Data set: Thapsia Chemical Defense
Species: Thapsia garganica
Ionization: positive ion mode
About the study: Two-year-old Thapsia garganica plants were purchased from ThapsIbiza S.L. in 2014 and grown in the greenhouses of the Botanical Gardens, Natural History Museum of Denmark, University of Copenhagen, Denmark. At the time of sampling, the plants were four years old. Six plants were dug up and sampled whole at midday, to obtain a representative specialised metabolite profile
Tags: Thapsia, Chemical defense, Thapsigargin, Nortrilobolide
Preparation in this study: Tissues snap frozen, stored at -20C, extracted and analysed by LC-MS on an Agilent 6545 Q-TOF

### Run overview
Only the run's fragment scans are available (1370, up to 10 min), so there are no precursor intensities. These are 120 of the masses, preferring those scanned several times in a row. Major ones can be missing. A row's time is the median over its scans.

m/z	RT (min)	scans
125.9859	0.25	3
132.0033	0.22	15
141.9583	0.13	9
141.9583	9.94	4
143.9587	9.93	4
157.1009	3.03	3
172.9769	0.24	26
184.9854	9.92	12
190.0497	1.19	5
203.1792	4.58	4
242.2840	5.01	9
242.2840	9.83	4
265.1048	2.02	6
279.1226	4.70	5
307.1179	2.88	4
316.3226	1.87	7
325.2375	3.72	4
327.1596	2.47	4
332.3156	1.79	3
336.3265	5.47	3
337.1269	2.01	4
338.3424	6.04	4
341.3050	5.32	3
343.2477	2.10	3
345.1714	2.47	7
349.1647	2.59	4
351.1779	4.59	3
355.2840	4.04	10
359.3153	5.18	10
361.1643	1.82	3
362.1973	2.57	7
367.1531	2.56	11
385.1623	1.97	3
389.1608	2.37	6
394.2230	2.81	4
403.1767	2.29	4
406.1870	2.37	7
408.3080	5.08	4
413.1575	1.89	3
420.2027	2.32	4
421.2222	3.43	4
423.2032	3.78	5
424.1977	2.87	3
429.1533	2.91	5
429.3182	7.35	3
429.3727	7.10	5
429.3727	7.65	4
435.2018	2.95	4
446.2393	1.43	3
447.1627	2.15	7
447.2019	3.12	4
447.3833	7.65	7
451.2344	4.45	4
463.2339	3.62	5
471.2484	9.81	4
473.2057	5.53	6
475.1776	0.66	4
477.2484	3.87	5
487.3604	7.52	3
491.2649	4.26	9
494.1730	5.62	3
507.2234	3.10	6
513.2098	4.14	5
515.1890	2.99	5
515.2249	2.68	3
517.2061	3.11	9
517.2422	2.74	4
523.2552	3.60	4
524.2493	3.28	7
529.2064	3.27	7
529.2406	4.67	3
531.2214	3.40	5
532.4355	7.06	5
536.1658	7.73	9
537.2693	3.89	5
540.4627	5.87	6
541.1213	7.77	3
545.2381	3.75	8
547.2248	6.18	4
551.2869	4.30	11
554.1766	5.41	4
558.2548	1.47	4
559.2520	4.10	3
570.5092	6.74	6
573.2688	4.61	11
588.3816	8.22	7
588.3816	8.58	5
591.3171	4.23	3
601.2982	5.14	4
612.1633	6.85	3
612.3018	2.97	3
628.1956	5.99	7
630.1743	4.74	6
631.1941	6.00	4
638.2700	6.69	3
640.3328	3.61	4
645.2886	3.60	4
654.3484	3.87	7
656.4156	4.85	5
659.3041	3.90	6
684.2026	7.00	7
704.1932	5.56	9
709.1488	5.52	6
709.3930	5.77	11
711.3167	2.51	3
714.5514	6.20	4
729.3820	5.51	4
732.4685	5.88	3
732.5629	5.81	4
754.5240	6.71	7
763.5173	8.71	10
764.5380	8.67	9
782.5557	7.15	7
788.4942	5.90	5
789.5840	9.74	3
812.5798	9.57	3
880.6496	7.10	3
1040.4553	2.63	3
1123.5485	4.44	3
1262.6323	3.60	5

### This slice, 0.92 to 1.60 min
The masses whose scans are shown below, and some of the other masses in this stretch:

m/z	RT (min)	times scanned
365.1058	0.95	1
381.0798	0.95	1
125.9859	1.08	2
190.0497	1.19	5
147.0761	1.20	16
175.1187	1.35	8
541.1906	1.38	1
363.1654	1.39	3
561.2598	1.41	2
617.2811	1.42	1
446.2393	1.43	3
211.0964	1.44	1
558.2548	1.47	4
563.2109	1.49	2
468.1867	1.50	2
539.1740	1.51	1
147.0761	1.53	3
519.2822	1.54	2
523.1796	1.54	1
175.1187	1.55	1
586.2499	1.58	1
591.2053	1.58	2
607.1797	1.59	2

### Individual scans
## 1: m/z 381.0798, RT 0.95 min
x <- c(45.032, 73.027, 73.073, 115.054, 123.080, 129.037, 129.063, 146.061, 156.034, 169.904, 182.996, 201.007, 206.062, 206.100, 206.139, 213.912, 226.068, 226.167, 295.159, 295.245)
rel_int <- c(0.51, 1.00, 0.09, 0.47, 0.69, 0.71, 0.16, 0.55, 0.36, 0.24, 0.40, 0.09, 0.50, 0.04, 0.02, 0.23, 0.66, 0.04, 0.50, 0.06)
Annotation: Low-mass fragments fit 115.054 C9H7+, 73.027 C3H5O2+.

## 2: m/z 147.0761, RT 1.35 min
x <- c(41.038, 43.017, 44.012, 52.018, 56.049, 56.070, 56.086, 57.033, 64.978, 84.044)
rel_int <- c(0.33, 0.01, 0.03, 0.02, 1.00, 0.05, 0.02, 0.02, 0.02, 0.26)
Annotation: [M+H]+ of C5H10N2O3. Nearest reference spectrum Glutamine, N=C(O)CCC(N)C(=O)O; the fit is partial, so an isomer is as likely. Compound class: Organic acids and derivatives / Carboxylic acids and derivatives.
Annotated peaks:
  84.044 C4H6NO+ (CH5NO2 lost)
  57.033 C3H5O+ (C2H6N2O2 lost)
  56.049 C3H6N+ (C2H5NO3 lost)
  41.038 C3H5+ (C2H6N2O3 lost)

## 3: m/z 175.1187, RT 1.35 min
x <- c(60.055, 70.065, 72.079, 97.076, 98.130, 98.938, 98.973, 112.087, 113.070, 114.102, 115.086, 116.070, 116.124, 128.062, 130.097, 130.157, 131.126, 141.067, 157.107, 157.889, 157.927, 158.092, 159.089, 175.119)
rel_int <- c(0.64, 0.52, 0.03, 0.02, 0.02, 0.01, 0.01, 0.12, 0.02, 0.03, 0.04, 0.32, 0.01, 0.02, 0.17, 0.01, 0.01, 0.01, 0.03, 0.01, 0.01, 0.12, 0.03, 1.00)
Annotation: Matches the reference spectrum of Arginine. Formula C6H14N4O2, ion [M+H]+, structure N=C(N)NCCCC(N)C(=O)O. Class: Organic acids and derivatives > Carboxylic acids and derivatives.
Annotated peaks:
  175.119 precursor
  158.092 C6H12N3O2+ (NH3 lost)
  130.097 C5H12N3O+ (CH3NO lost)
  116.070 C5H10NO2+ from *CCCC(N)C(=O)O
  115.086 C5H11N2O+ (CH4N2O lost)
  114.102 C5H12N3+ (CH3NO2 lost)
  113.070 C5H9N2O+ (CH6N2O lost)
  112.087 C5H10N3+ (CH5NO2 lost)
  70.065 C4H8N+ (C2H7N3O2 lost)

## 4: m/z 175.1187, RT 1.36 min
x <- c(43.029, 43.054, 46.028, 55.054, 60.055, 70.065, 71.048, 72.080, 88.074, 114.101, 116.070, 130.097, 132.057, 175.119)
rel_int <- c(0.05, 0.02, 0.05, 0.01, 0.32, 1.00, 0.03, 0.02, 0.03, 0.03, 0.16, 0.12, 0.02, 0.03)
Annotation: Putatively Arginine (C6H14N4O2, [M+H]+): N=C(N)NCCCC(N)C(=O)O. Belongs to Organic acids and derivatives / Carboxylic acids and derivatives.
Annotated peaks:
  175.119 precursor
  130.097 C5H12N3O+ (CH3NO lost)
  116.070 C5H10NO2+ from *CCCC(N)C(=O)O
  72.080 C4H10N+ (C2H5N3O2 lost)
  71.048 C4H7O+ (C2H8N4O lost)
  70.065 C4H8N+ (C2H7N3O2 lost)

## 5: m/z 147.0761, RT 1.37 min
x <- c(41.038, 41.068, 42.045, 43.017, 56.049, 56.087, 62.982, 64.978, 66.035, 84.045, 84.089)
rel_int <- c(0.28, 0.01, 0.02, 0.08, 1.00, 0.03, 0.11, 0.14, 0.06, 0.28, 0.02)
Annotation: Ion formula C5H11N2O3+; adduct and structure open. Estimated probability 1.00. Class: Carboxylic acids and derivatives.
Annotated peaks:
  84.045 C4H6NO+ (CH5NO2 lost)
  66.035 C4H4N+
  56.049 C3H6N+ (C2H5NO3 lost)
  43.017 C2H3O+ (C3H8N2O2 lost)
  41.038 C3H5+ (C2H6N2O3 lost)

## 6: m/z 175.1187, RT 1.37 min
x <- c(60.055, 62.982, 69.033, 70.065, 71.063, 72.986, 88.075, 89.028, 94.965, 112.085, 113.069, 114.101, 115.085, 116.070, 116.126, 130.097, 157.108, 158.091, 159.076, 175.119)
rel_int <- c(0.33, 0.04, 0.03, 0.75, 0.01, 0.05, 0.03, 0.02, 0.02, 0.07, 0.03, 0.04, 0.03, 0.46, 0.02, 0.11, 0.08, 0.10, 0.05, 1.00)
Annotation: Neutral formula C6H14N4O2 ([M+H]+); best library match Arginine, SMILES N=C(N)NCCCC(N)C(=O)O. Class: Organic acids and derivatives > Carboxylic acids and derivatives.
Annotated peaks:
  175.119 precursor
  158.091 C6H12N3O2+ (NH3 lost)
  157.108 C6H13N4O+ (H2O lost)
  130.097 C5H12N3O+ (CH3NO lost)
  116.070 C5H10NO2+ from *CCCC(N)C(=O)O
  70.065 C4H8N+ (C2H7N3O2 lost)

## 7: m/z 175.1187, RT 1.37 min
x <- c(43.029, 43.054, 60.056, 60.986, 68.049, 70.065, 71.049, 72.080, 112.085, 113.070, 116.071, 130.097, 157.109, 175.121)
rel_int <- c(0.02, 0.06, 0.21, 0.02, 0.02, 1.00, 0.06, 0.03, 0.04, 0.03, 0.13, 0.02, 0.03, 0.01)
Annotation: C6H14N4O2, seen as [M+H]+. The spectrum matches Arginine, N=C(N)NCCCC(N)C(=O)O (MSI level 2). No standard was run, so an isomer is possible. Class: Carboxylic acids and derivatives.
Annotated peaks:
  130.097 C5H12N3O+ (CH3NO lost)
  116.071 C5H10NO2+ from *CCCC(N)C(=O)O
  72.080 C4H10N+ (C2H5N3O2 lost)
  71.049 C4H7O+ (C2H8N4O lost)
  70.065 C4H8N+ (C2H7N3O2 lost)

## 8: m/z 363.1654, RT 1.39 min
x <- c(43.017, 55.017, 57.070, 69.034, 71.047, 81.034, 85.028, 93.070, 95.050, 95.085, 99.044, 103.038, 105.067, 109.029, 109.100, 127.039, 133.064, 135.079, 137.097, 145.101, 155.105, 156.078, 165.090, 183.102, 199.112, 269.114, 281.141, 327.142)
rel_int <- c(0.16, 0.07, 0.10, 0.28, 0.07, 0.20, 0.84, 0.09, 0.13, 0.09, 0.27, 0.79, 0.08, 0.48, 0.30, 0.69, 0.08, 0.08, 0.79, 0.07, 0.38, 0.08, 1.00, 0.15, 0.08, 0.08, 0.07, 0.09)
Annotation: Ion C16H27O9+, likely [M+H]+ of C16H26O9; structure open. Estimated probability 0.92.
Annotated peaks:
  327.142 C16H23O7+ (2 H2O lost)
  199.112 C14H15O+
  183.102 C10H15O3+ (C6H12O6 lost)
  165.090 C10H13O2+ (C6H14O7 lost)
  155.105 C9H15O2+
  145.101 C11H13+
  137.097 C9H13O+
  135.079 C9H11O+
  133.064 C9H9O+
  127.039 C6H7O3+
  109.100 C8H13+
  109.029 C6H5O2+
  103.038 C4H7O3+
  99.044 C5H7O2+
  95.085 C7H11+
  95.050 C6H7O+
  93.070 C7H9+
  85.028 C4H5O2+
  81.034 C5H5O+
  69.034 C4H5O+
  57.070 C4H9+
  55.017 C3H3O+
  43.017 C2H3O+

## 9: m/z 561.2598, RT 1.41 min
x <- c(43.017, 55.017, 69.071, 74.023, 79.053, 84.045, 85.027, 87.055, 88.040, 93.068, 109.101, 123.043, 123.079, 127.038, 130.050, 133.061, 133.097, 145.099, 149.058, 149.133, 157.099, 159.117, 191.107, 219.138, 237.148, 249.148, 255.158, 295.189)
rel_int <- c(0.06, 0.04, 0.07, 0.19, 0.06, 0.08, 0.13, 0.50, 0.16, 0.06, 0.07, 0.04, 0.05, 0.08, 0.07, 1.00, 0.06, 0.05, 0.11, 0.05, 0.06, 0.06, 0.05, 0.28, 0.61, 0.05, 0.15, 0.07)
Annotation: Low-mass fragments fit 159.117 C12H15+, 149.133 C11H17+, 130.050 C5H8NO3+, 109.101 C8H13+, 88.040 C3H6NO2+, 87.055 C3H7N2O+, 84.045 C4H6NO+, 74.023 C2H4NO2+, 69.071 C5H9+, 43.017 C2H3O+.

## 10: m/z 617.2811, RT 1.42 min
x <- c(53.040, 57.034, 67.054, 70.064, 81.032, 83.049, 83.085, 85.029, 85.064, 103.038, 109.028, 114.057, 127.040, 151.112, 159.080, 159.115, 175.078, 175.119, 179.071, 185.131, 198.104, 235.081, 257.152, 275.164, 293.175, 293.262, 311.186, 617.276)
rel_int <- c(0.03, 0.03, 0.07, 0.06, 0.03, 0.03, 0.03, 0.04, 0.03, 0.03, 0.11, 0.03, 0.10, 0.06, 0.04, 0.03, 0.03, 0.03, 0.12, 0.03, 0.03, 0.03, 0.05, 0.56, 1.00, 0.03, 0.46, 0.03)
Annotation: Mass differences fit C12H20O10 to 293.175. Low-mass fragments fit 70.064 C4H8N+, 67.054 C5H7+. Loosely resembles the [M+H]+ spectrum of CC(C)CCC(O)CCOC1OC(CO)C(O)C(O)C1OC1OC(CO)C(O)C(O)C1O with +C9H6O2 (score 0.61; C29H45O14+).

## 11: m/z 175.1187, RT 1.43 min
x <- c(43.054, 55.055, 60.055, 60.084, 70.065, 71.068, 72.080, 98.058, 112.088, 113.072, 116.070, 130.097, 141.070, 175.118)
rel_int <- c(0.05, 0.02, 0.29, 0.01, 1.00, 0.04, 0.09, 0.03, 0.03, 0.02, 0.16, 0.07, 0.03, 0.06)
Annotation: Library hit: Arginine; C6H14N4O2; [M+H]+; N=C(N)NCCCC(N)C(=O)O. Compound class: Organic acids and derivatives > Carboxylic acids and derivatives.
Annotated peaks:
  175.118 precursor
  130.097 C5H12N3O+ (CH3NO lost)
  116.070 C5H10NO2+ from *CCCC(N)C(=O)O
  112.088 C5H10N3+ (CH5NO2 lost)
  72.080 C4H10N+ (C2H5N3O2 lost)
  70.065 C4H8N+ (C2H7N3O2 lost)

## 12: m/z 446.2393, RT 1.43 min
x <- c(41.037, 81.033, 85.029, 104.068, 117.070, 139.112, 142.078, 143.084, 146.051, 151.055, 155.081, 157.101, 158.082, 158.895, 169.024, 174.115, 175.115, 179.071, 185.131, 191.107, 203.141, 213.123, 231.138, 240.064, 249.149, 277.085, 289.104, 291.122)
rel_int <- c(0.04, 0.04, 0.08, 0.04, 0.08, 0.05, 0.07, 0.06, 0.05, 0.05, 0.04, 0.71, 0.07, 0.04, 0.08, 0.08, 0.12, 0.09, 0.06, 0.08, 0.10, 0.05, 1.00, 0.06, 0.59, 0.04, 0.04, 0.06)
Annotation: Ion C21H36NO9+, likely [M+NH4]+ of C21H32O9; structure open. Estimated probability 0.99.
Annotated peaks:
  249.149 C15H21O3+ (C6H15NO6 lost)
  240.064 C14H10NO3+
  231.138 C15H19O2+
  203.141 C14H19O+
  191.107 C12H15O2+
  185.131 C14H17+
  179.071 C10H11O3+
  157.101 C12H13+
  151.055 C12H7+
  143.084 C11H11+
  139.112 C9H15O+
  117.070 C9H9+
  85.029 C4H5O2+

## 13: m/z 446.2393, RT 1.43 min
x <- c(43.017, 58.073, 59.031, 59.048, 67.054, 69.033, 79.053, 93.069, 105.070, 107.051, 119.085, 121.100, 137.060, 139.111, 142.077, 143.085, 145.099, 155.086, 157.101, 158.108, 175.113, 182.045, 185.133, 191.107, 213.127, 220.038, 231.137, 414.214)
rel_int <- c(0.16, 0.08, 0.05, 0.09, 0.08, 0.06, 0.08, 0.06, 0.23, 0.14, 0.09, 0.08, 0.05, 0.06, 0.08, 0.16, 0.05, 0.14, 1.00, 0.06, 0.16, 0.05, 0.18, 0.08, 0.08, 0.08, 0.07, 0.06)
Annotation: Ion C21H36NO9+, likely [M+NH4]+ of C21H32O9; structure open. Estimated probability 0.96.
Annotated peaks:
  414.214 C20H32NO8+ (CH4O lost)
  231.137 C15H19O2+
  213.127 C15H17O+
  191.107 C12H15O2+
  185.133 C14H17+
  182.045 C8H8NO4+
  175.113 C12H15O+
  157.101 C12H13+
  155.086 C12H11+
  143.085 C11H11+
  139.111 C9H15O+
  137.060 C8H9O2+
  121.100 C9H13+
  119.085 C9H11+
  105.070 C8H9+
  93.069 C7H9+
  69.033 C4H5O+
  67.054 C5H7+
  43.017 C2H3O+

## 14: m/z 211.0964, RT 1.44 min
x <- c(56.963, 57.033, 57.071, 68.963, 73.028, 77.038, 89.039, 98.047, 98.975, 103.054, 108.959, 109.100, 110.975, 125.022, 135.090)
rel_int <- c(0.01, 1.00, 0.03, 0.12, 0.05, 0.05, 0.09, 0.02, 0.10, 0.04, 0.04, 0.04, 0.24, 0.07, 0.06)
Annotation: Tentative composition C11H15O4+. Estimated probability 0.88.
Annotated peaks:
  125.022 C6H5O3+ (C5H10O lost)
  109.100 C8H13+ (C3H2O4 lost)
  103.054 C8H7+ (C3H8O4 lost)
  89.039 C7H5+ (C4H10O4 lost)
  77.038 C6H5+ (C5H10O4 lost)
  73.028 C3H5O2+ (C8H10O2 lost)
  57.033 C3H5O+ (C8H10O3 lost)
Structure candidates for C11H14O4 [M+H]+, most likely first:
  Propiosyringone, CCC(=O)c1cc(OC)c(O)c(OC)c1 (13%)
  not listed (87%)

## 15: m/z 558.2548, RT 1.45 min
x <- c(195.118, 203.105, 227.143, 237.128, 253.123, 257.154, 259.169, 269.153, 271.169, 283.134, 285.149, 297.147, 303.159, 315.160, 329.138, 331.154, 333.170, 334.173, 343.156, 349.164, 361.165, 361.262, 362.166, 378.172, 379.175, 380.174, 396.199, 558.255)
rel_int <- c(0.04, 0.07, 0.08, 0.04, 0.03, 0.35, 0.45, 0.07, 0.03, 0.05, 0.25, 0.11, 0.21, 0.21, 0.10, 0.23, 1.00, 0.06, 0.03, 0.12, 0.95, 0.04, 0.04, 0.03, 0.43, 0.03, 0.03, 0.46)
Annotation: Ion C26H40NO12+, likely [M+NH4]+ of C26H36O12; structure open. Estimated probability 0.94.
Annotated peaks:
  558.255 precursor
  379.175 C20H27O7+ (C6H13NO5 lost)
  361.165 C20H25O6+ (C6H15NO6 lost)
  349.164 C19H25O6+
  333.170 C19H25O5+
  331.154 C19H23O5+
  315.160 C19H23O4+
  303.159 C18H23O4+
  297.147 C19H21O3+
  285.149 C18H21O3+
  283.134 C18H19O3+
  269.153 C18H21O2+
  259.169 C17H23O2+
  257.154 C17H21O2+
  237.128 C17H17O+
  227.143 C16H19O+
  203.105 C13H15O2+
  195.118 C15H15+

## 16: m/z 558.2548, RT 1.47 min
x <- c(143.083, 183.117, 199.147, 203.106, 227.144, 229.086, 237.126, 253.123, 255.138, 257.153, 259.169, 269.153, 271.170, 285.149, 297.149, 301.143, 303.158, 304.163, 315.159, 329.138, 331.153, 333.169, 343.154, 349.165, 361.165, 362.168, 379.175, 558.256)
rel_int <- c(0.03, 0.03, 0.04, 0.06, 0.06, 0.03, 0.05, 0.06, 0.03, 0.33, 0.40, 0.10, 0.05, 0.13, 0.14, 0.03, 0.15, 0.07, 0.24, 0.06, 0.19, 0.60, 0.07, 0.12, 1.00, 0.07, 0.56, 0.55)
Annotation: Ion C26H40NO12+, likely [M+NH4]+ of C26H36O12; structure open. Estimated probability 0.93.
Annotated peaks:
  558.256 precursor
  379.175 C20H27O7+ (C6H13NO5 lost)
  361.165 C20H25O6+ (C6H15NO6 lost)
  349.165 C19H25O6+
  333.169 C19H25O5+
  331.153 C19H23O5+
  315.159 C19H23O4+
  303.158 C18H23O4+
  297.149 C19H21O3+
  285.149 C18H21O3+
  271.170 C18H23O2+
  269.153 C18H21O2+
  259.169 C17H23O2+
  257.153 C17H21O2+
  253.123 C17H17O2+
  237.126 C17H17O+
  227.144 C16H19O+
  203.106 C13H15O2+

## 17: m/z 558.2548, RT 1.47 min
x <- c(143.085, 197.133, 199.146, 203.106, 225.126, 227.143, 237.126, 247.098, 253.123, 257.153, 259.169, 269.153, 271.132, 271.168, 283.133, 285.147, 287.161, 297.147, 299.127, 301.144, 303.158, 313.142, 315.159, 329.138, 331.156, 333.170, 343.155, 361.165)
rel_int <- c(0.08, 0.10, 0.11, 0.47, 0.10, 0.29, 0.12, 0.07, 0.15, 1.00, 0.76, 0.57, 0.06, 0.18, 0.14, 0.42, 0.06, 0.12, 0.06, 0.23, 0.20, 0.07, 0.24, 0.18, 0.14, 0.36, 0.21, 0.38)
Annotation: Ion C26H40NO12+, likely [M+NH4]+ of C26H36O12; structure open. Estimated probability 0.93.
Annotated peaks:
  361.165 C20H25O6+ (C6H15NO6 lost)
  333.170 C19H25O5+
  331.156 C19H23O5+
  315.159 C19H23O4+
  303.158 C18H23O4+
  301.144 C18H21O4+
  299.127 C18H19O4+
  297.147 C19H21O3+
  285.147 C18H21O3+
  283.133 C18H19O3+
  271.168 C18H23O2+
  271.132 C17H19O3+
  269.153 C18H21O2+
  259.169 C17H23O2+
  257.153 C17H21O2+
  253.123 C17H17O2+
  247.098 C14H15O4+
  237.126 C17H17O+
  227.143 C16H19O+
  225.126 C16H17O+
  203.106 C13H15O2+
  197.133 C15H17+
  143.085 C11H11+

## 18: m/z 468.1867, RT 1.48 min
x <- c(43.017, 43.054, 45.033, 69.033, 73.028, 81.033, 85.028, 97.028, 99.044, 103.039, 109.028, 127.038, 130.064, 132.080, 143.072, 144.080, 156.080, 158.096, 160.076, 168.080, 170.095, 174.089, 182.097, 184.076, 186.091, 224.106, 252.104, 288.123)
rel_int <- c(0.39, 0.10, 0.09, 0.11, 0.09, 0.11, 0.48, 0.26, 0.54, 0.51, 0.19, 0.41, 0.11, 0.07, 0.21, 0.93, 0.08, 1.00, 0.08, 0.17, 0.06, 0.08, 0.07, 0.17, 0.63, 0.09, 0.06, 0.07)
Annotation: Ion C22H30NO10+, likely [M+H]+ of C22H29NO10; structure open. Estimated probability 0.98.
Annotated peaks:
  288.123 C16H18NO4+ (C6H12O6 lost)
  224.106 C15H14NO+
  186.091 C12H12NO+
  184.076 C12H10NO+
  182.097 C13H12N+
  170.095 C12H12N+
  168.080 C12H10N+
  160.076 C10H10NO+
  158.096 C11H12N+
  156.080 C11H10N+
  144.080 C10H10N+
  143.072 C10H9N+•
  132.080 C9H10N+
  130.064 C9H8N+
  127.038 C6H7O3+
  109.028 C6H5O2+
  103.039 C4H7O3+
  99.044 C5H7O2+
  97.028 C5H5O2+
  85.028 C4H5O2+
  81.033 C5H5O+
  73.028 C3H5O2+
  69.033 C4H5O+
  45.033 C2H5O+
  43.054 C3H7+
  43.017 C2H3O+
Structure candidates for C22H29NO10 [M+H]+, most likely first:
  CC(O)(CC(=O)O)CC(=O)OCC1OC(OCCc2c[nH]c3ccccc23)C(O)C(O)C1O (in silico) (18%)
  not listed (82%)

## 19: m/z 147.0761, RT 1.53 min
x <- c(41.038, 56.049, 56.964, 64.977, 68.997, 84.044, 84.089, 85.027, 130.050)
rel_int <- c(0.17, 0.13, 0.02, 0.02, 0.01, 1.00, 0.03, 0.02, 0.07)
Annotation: [M+H]+, C5H10N2O3, N=C(O)CCC(N)C(=O)O, Glutamine [level 2]. (Organic acids and derivatives / Carboxylic acids and derivatives).
Annotated peaks:
  130.050 C5H8NO3+ (NH3 lost)
  84.044 C4H6NO+ (CH5NO2 lost)
  56.049 C3H6N+ (C2H5NO3 lost)
  41.038 C3H5+ (C2H6N2O3 lost)

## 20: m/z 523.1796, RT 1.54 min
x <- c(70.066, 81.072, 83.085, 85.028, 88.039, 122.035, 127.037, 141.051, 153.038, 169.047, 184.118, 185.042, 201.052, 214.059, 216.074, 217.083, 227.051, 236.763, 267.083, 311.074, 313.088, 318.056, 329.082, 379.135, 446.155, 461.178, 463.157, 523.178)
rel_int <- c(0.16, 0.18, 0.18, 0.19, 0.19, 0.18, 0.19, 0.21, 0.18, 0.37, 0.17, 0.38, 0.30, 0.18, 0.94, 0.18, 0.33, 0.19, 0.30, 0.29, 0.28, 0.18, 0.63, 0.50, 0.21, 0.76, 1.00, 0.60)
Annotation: Mass differences fit C2H4O2 to 463.157. Low-mass fragments fit 88.039 C3H6NO2+, 85.028 C4H5O2+, 83.085 C6H11+, 70.066 C4H8N+. Commonly read as 70.066 (proline immonium), though other structures fit.

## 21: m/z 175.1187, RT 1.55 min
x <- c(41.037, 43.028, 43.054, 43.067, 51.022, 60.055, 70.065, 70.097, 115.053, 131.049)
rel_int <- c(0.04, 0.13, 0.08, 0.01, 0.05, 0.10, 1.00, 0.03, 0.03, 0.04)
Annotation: Putatively Arginine (C6H14N4O2, [M+H]+): N=C(N)NCCCC(N)C(=O)O. (Organic acids and derivatives > Carboxylic acids and derivatives).
Annotated peaks:
  70.065 C4H8N+ (C2H7N3O2 lost)
  43.054 C3H7+ (C3H8N4O2 lost)

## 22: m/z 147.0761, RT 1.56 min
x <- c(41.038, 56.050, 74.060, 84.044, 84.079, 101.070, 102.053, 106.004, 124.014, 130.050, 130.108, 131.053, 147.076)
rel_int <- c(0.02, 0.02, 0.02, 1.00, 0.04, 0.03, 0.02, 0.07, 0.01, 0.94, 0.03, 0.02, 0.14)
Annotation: Putatively Glutamine (C5H10N2O3, [M+H]+): N=C(O)CCC(N)C(=O)O. (Organic acids and derivatives / Carboxylic acids and derivatives).
Annotated peaks:
  147.076 precursor
  130.050 C5H8NO3+ (NH3 lost)
  101.070 C4H9N2O+ (CH2O2 lost)
  84.044 C4H6NO+ (CH5NO2 lost)
  56.050 C3H6N+ (C2H5NO3 lost)

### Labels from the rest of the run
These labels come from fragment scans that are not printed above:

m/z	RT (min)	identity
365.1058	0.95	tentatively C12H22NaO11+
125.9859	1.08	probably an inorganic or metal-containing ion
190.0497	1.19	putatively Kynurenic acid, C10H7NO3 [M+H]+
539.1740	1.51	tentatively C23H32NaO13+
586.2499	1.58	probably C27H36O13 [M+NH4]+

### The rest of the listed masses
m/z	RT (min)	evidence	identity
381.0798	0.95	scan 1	no label
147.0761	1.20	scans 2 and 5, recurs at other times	tentatively Glutamine or an isomer, C5H10N2O3 [M+H]+ (perhaps background, or a peak's tail)
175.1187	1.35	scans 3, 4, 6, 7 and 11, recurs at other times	putatively Arginine, C6H14N4O2 [M+H]+ (perhaps background, or a peak's tail)
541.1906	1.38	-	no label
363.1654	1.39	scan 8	probably C16H26O9 [M+H]+
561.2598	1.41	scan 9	no label
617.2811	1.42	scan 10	no label
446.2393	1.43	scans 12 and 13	probably C21H32O9 [M+NH4]+
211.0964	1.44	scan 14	tentatively C11H15O4+
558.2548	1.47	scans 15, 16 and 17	probably C26H36O12 [M+NH4]+
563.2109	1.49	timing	probably [M+Na]+ of the molecule that gives 558.2548 (C26H36O12)
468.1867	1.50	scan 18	probably C22H29NO10 [M+H]+
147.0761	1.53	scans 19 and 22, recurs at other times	putatively Glutamine, C5H10N2O3 [M+H]+ (perhaps background, or a peak's tail)
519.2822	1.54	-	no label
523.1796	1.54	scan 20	no label
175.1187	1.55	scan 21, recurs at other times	putatively Arginine, C6H14N4O2 [M+H]+ (perhaps background, or a peak's tail)
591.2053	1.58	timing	probably [M+Na]+ of the molecule that gives 586.2499 (C27H36O13)
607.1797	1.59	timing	probably [M+K]+ of the molecule that gives 586.2499 (C27H36O13)

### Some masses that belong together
- At 1.47 min, 2 masses probably come from one molecule, C26H36O12: 558.2548 [M+NH4]+ and 563.2109 [M+Na]+.
- At 1.58 min, 3 masses probably come from one molecule, C27H36O13: 586.2499 [M+NH4]+, 591.2053 [M+Na]+ and 607.1797 [M+K]+.